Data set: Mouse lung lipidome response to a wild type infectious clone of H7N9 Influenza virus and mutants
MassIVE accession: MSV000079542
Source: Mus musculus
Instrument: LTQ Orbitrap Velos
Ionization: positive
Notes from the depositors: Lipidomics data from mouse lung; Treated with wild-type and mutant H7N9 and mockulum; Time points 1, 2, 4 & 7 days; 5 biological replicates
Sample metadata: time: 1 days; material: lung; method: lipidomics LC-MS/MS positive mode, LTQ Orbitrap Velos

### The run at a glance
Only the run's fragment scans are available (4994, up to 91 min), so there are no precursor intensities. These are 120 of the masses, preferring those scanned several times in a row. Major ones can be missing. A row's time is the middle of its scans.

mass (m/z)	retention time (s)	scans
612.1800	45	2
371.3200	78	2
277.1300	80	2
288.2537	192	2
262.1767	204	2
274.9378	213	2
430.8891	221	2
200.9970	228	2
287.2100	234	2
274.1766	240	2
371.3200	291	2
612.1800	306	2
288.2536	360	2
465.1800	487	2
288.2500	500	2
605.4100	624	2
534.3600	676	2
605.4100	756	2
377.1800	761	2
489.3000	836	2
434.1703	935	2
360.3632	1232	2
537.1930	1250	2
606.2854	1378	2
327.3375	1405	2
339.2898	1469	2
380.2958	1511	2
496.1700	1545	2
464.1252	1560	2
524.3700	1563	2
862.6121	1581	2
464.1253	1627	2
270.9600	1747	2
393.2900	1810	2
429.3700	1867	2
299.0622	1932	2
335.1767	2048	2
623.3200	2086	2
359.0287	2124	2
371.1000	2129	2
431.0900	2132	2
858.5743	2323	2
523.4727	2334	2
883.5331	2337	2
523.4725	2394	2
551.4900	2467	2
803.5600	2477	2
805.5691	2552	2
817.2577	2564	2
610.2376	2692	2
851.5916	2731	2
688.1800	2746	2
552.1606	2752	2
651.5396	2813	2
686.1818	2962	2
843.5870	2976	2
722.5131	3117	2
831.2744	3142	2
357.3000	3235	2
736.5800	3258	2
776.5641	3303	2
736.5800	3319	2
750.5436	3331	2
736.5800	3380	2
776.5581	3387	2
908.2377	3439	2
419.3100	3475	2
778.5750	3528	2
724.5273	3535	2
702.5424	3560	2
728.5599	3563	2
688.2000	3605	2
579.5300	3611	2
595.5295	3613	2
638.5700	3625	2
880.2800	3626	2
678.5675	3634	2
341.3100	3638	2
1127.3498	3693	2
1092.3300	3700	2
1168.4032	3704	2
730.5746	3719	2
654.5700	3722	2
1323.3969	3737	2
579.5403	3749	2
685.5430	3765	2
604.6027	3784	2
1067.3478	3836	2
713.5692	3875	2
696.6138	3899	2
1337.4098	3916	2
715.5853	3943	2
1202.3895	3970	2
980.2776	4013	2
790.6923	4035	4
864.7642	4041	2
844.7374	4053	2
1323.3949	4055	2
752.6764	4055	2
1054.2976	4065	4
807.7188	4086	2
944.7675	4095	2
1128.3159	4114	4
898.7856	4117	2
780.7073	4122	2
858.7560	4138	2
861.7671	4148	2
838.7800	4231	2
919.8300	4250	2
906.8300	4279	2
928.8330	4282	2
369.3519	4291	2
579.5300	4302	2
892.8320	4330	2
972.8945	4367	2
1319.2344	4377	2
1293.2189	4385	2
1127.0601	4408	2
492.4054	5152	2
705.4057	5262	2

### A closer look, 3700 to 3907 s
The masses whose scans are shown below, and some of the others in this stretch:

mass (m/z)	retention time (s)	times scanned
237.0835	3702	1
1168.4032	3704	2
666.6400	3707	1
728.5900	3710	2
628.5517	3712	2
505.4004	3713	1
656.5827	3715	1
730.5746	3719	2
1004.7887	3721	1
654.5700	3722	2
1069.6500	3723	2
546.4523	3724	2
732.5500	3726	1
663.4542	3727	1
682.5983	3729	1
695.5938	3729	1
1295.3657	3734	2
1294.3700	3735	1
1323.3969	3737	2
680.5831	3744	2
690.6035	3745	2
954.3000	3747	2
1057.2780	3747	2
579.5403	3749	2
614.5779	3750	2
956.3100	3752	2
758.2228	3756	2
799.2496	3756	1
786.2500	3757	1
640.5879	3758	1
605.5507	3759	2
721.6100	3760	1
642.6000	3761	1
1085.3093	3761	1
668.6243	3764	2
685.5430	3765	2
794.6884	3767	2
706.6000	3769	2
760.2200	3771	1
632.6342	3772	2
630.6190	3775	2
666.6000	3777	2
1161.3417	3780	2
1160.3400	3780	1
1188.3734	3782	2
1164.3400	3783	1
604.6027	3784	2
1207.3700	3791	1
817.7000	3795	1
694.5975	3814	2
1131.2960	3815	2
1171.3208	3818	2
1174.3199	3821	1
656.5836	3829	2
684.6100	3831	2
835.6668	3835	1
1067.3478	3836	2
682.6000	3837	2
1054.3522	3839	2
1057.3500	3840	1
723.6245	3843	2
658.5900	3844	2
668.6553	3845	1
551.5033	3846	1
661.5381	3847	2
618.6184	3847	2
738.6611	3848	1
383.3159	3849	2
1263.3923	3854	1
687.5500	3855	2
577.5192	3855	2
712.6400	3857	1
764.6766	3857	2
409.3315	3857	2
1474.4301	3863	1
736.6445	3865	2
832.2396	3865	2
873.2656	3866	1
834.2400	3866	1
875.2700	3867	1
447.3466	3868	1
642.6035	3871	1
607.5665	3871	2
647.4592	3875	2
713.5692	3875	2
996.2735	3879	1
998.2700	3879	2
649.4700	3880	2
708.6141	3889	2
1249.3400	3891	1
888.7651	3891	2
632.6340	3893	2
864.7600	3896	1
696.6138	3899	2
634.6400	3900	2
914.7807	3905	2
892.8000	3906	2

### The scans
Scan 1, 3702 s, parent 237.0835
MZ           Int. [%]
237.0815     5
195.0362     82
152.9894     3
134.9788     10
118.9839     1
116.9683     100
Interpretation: Reads as inorganic or metal-containing ion.

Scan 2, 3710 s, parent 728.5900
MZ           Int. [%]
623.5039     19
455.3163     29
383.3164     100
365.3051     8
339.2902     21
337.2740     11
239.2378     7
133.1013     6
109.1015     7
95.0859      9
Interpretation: Fragments with one fitting formula: 133.1013 C10H13+, 109.1015 C8H13+, 95.0859 C7H11+. No formula scored well. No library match.

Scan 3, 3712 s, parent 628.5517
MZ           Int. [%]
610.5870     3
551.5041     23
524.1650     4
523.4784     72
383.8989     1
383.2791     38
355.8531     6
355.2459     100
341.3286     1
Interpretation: The ion is C37H74NO6+. This scan alone may not settle the call. Some main peaks are unassigned, so the spectrum may be mixed.

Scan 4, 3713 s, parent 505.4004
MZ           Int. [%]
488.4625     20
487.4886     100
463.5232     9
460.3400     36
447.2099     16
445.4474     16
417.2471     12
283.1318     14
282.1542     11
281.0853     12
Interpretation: Best ion formula, uncertain: C30H53N2O4+. This scan alone may not settle the call. Some main peaks are unassigned, so the spectrum may be mixed.

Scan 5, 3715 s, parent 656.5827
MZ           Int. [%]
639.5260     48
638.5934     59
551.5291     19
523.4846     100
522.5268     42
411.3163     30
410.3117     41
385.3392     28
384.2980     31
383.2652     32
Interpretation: Best ion formula, uncertain: C39H78NO6+. This scan alone may not settle the call.

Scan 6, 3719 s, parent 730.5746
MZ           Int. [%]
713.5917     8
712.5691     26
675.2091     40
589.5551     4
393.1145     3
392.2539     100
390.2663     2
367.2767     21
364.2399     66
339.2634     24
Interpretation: The ion is C41H81NO7P+. This scan alone may not settle the call.

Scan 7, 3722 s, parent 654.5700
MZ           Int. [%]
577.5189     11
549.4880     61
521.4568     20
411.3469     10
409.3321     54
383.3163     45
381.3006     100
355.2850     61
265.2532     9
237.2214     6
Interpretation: triacylglycerol; TG 36:1; C39H72O6; [M+NH4]+. Sum composition; the individual chains are not resolved.
Annotated peaks:
- 237.2214 C16H29O+
- 265.2532 C18H33O+
- 355.2850 C21H39O4+
- 381.3006 C23H41O4+
- 383.3163 C23H43O4+
- 409.3321 C25H45O4+
- 411.3469 C25H47O4+
- 521.4568 C33H61O4+
- 549.4880 C35H65O4+
- 577.5189 C37H69O4+ (loss of C2H7NO2)

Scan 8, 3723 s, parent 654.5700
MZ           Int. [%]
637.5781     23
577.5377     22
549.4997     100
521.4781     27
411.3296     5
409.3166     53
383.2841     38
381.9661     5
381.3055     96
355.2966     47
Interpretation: The ion is C39H76NO6+. This scan alone may not settle the call.

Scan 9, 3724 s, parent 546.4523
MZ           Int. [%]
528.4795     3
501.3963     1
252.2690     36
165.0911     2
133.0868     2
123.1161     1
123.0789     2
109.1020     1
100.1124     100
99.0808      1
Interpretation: Best ion formula, uncertain: C34H60NO4+.
Annotated peaks:
- 100.1124 C6H14N+
- 252.2690 C17H34N+

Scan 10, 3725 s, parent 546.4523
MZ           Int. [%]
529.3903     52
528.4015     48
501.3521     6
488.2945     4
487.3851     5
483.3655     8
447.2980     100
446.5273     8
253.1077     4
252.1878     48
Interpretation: The ion is C34H60NO4+. This scan alone may not settle the call. Some main peaks are unassigned, so the spectrum may be mixed.

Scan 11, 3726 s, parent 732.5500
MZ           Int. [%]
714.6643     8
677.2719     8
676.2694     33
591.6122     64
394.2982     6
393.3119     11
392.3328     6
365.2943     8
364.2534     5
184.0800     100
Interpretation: Best ion formula, uncertain: C40H79NO8P+. This scan alone may not settle the call.

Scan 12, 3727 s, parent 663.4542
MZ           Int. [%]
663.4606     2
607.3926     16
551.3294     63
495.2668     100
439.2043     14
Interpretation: Likely Tris(2,4-di-tert-butylphenyl)phosphate, CC(C)(C)c1ccc(OP(=O)(Oc2ccc(C(C)(C)C)cc2C(C)(C)C)Oc2ccc(C(C)(C)C)cc2C(C)(C)C)c(C(C)(C)C)c1 (C42H63O4P, [M+H]+). Likely class: Organic phosphoric acids and derivatives.
Structure candidates for C42H63O4P [M+H]+, most likely first:
- Tris(2,4-di-tert-butylphenyl)phosphate, CC(C)(C)c1ccc(OP(=O)(Oc2ccc(C(C)(C)C)cc2C(C)(C)C)Oc2ccc(C(C)(C)C)cc2C(C)(C)C)c(C(C)(C)C)c1, p=0.80
- tris(3,5-ditert-butylphenyl) phosphate, CC(C)(C)c1cc(OP(=O)(Oc2cc(C(C)(C)C)cc(C(C)(C)C)c2)Oc2cc(C(C)(C)C)cc(C(C)(C)C)c2)cc(C(C)(C)C)c1, p=0.04
- not listed, p=0.16
Annotated peaks:
- 439.2043 C26H32O4P+
- 495.2668 C30H40O4P+
- 551.3294 C34H48O4P+
- 607.3926 C38H56O4P+ (loss of C4H8)
- 663.4606 C42H64O4P+ (precursor)

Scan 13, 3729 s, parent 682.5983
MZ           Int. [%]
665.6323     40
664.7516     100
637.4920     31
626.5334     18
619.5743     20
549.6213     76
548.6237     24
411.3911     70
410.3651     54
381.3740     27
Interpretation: Best ion formula, uncertain: C41H80NO6+.

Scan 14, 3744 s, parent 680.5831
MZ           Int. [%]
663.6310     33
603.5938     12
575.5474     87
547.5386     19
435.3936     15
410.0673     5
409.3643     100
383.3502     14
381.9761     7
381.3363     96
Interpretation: The ion is C41H78NO6+. This scan alone may not settle the call.

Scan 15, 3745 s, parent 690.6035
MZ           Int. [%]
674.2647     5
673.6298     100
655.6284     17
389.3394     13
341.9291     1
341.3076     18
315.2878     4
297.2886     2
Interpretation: The ion is C43H80NO5+. This scan alone may not settle the call. Some main peaks are unassigned, so the spectrum may be mixed.

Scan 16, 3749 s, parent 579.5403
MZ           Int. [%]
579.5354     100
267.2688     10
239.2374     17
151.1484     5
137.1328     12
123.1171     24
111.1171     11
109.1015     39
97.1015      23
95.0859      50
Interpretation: Fragments with one fitting formula: 151.1484 C11H19+, 137.1328 C10H17+, 123.1171 C9H15+, 111.1171 C8H15+, 109.1015 C8H13+, 97.1015 C7H13+, 95.0859 C7H11+. No formula scored well. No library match.

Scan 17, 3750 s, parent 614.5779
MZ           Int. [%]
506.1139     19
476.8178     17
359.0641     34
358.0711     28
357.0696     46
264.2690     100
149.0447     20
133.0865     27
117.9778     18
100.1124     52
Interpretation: Fragments with one fitting formula: 133.0865 C6H13O3+, 100.1124 C6H14N+. No formula scored well. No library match.

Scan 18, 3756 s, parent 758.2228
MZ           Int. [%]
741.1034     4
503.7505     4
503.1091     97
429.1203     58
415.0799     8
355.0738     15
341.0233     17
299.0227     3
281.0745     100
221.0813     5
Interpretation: Reads as siloxane background ion. This scan alone may not settle the call.

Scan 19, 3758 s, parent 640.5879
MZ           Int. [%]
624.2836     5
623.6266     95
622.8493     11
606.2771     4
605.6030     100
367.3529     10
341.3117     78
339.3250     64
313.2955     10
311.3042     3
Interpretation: The ion is C39H78NO5+. Some main peaks are unassigned, so the spectrum may be mixed.

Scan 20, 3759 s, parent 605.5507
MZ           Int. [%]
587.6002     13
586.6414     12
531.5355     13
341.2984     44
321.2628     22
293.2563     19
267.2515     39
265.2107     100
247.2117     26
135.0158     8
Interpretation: Best ion formula, uncertain: C39H73O4+.

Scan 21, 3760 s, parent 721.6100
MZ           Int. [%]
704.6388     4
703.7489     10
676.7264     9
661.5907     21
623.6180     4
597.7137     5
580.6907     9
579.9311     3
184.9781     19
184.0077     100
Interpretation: Best ion formula, uncertain: C43H81N2O6+. Another ion of the same compound would help confirm this. Some main peaks are unassigned, so the spectrum may be mixed.

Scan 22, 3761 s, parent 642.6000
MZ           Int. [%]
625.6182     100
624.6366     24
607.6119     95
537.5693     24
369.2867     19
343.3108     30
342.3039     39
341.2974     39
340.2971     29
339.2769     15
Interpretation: Best ion formula, uncertain: C39H80NO5+. This scan alone may not settle the call. Some main peaks are unassigned, so the spectrum may be mixed.

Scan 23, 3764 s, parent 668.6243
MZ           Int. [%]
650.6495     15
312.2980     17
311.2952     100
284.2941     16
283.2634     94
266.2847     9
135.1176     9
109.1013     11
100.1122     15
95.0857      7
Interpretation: Fragments with one fitting formula: 135.1176 C10H15+, 109.1013 C8H13+, 100.1122 C6H14N+, 95.0857 C7H11+. No formula scored well. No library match.

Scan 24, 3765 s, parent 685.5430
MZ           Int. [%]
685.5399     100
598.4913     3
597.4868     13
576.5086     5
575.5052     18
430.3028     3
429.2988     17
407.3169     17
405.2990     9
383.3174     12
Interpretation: No formula scored well. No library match.

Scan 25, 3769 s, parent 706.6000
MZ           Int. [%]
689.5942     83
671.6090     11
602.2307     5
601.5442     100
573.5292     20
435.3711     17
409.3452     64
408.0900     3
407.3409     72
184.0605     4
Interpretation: The ion is C43H80NO6+. Likely class: Glycerolipids. This scan alone may not settle the call.
Annotated peaks:
- 184.0605 C8H10NO4+
- 407.3409 C25H45NO3+•
- 435.3711 C27H49NO3+•
- 573.5292 C41H67N+•
- 601.5442 C39H71NO3+•
- 689.5942 C43H79NO5+•

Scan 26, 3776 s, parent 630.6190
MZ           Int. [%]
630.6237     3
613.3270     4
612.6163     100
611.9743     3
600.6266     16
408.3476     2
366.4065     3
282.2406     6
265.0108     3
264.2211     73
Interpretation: Best ion formula, uncertain: C42H80NO2+. This scan alone may not settle the call.

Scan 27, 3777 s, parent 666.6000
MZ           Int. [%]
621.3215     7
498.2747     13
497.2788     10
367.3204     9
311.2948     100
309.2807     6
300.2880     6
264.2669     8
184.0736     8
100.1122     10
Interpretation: Best ion formula, uncertain: C41H80NO5+.
Annotated peaks:
- 309.2807 C20H37O2+
- 311.2948 C20H39O2+
- 367.3204 C23H43O3+

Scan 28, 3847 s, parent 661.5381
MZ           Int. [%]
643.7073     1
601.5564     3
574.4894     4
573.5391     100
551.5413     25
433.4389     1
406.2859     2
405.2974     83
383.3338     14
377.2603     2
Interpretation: The ion is C39H74NaO6+. This scan alone may not settle the call.

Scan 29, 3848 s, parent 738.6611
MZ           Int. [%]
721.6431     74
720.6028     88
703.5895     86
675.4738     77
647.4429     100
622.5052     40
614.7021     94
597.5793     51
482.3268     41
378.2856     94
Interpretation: Best ion formula, uncertain: C45H88NO6+.

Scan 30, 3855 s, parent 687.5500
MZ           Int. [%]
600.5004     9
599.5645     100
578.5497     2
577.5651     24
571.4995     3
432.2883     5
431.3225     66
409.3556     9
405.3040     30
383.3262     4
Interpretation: The ion is C41H76NaO6+. This scan alone may not settle the call.

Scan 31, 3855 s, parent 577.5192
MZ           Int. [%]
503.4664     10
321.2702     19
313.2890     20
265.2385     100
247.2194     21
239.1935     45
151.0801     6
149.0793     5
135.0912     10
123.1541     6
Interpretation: The ion is C37H69O4+. This scan alone may not settle the call.

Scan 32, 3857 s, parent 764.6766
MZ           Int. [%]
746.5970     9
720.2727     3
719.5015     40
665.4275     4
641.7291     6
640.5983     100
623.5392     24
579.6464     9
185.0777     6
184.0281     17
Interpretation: Best ion formula, uncertain: C47H90NO6+.

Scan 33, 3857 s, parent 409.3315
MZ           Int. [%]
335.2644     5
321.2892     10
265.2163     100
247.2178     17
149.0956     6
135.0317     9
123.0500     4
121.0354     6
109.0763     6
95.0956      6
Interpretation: Best ion formula, uncertain: C25H45O4+.
Annotated peaks:
- 149.0956 C10H13O+
- 265.2163 C17H29O2+

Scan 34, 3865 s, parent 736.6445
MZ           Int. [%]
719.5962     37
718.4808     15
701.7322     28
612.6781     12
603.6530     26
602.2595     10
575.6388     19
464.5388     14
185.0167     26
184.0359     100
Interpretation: Best ion formula, uncertain: C45H86NO6+. This scan alone may not settle the call.

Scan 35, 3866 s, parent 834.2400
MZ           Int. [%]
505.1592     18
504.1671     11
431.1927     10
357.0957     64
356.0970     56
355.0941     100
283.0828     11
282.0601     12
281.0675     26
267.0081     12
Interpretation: Reads as siloxane background ion. This scan alone may not settle the call.

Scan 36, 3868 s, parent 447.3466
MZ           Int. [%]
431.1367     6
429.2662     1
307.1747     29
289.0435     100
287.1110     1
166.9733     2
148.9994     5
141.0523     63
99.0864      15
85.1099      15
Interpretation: Best ion formula, uncertain: C28H47O4+. This scan alone may not settle the call. Some main peaks are unassigned, so the spectrum may be mixed.

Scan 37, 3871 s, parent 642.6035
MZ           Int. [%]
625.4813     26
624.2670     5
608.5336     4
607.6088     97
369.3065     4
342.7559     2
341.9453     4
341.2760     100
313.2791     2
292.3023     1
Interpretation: Best ion formula, uncertain: C39H80NO5+. Some main peaks are unassigned, so the spectrum may be mixed.

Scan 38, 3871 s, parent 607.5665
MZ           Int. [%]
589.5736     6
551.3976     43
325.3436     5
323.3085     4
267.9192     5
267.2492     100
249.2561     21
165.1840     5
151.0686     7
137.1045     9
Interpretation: The ion is C39H75O4+. This scan alone may not settle the call.

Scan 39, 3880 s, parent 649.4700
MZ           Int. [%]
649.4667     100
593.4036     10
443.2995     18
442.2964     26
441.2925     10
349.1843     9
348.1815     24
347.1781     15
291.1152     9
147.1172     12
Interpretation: Fragments with one fitting formula: 147.1172 C11H15+. No formula scored well. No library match.

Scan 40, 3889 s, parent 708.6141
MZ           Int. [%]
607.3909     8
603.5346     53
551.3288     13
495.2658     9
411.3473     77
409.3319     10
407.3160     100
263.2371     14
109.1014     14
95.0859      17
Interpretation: C43H82NO6+; most likely C43H78O6 as [M+NH4]+. No structure assigned. Likely class: Glycerolipids.
Annotated peaks:
- 95.0859 C7H11+
- 109.1014 C8H13+
- 263.2371 C18H31O+
- 407.3160 C25H43O4+
- 409.3319 C25H45O4+
- 411.3473 C25H47O4+
- 603.5346 C39H71O4+

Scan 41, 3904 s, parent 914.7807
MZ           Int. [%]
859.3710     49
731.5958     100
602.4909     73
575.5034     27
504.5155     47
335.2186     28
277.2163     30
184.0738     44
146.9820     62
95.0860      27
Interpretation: Fragments with one fitting formula: 95.0860 C7H11+. No formula scored well. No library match.

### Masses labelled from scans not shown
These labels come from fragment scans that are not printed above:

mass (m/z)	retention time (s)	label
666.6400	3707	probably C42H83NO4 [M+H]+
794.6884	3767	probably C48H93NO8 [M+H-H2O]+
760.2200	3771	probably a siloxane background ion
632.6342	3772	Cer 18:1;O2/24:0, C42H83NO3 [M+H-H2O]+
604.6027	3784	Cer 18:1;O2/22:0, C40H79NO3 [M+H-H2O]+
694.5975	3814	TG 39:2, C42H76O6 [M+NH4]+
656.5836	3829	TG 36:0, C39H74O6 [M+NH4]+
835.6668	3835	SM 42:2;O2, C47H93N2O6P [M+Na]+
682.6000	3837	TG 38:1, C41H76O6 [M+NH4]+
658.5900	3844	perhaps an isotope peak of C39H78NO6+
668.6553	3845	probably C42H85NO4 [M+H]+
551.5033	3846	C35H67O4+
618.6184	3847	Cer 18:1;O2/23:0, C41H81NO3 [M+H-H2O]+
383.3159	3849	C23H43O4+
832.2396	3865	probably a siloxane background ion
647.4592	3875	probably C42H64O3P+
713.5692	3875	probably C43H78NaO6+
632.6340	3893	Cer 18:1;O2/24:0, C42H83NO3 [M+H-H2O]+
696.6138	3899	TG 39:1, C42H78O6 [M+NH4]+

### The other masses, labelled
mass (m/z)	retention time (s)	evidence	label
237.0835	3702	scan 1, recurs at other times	probably an inorganic or metal-containing ion (perhaps background, or a peak's tail)
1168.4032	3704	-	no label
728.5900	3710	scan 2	no label
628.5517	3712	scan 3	probably C37H74NO6+ (the spectrum may be mixed)
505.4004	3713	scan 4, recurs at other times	tentatively C30H53N2O4+ (the spectrum may be mixed) (perhaps background, or a peak's tail)
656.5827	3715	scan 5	tentatively C39H78NO6+
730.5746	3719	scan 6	probably C41H81NO7P+
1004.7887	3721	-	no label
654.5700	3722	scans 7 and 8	TG 36:1, C39H72O6 [M+NH4]+
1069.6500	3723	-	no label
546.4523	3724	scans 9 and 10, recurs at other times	tentatively C34H60NO4+ (perhaps background, or a peak's tail)
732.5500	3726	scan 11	tentatively C40H79NO8P+
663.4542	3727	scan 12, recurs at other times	likely Tris(2,4-di-tert-butylphenyl)phosphate, C42H63O4P [M+H]+, usually a lab contaminant (perhaps background, or a peak's tail)
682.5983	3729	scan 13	tentatively C41H80NO6+
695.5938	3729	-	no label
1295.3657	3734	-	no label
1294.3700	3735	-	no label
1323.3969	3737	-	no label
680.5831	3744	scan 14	probably C41H78NO6+
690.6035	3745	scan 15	probably C43H80NO5+ (the spectrum may be mixed)
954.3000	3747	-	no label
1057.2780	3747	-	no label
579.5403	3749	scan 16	no label
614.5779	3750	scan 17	no label
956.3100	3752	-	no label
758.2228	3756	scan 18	probably a siloxane background ion
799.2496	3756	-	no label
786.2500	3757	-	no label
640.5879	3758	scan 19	probably C39H78NO5+ (the spectrum may be mixed)
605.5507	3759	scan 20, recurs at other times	tentatively C39H73O4+ (perhaps background, or a peak's tail)
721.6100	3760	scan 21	tentatively C43H81N2O6+ (the spectrum may be mixed)
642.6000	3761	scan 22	tentatively C39H80NO5+ (the spectrum may be mixed)
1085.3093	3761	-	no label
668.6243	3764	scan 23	no label
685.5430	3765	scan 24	no label
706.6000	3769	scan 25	probably C43H80NO6+
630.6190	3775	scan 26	tentatively C42H80NO2+
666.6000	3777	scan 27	tentatively C41H80NO5+
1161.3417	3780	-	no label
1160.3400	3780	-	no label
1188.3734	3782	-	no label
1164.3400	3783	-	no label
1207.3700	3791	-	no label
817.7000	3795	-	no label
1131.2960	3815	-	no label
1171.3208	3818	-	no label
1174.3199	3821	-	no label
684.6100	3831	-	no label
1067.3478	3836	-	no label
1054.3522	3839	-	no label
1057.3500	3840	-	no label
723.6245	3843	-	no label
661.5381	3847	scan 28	probably C39H74NaO6+
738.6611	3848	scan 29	tentatively C45H88NO6+
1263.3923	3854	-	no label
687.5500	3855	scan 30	probably C41H76NaO6+
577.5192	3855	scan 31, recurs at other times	probably C37H69O4+ (perhaps background, or a peak's tail)
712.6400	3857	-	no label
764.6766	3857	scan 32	tentatively C47H90NO6+
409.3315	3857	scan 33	tentatively C25H45O4+
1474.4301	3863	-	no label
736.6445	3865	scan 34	tentatively C45H86NO6+
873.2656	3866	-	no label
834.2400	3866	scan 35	probably a siloxane background ion
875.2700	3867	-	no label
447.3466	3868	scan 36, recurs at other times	tentatively C28H47O4+ (the spectrum may be mixed) (perhaps background, or a peak's tail)
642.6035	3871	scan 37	tentatively C39H80NO5+ (the spectrum may be mixed)
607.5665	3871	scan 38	probably C39H75O4+
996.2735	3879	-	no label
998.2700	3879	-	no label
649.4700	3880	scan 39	no label
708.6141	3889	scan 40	probably C43H78O6 [M+NH4]+
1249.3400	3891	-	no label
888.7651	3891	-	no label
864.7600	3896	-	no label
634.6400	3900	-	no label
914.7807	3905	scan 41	no label
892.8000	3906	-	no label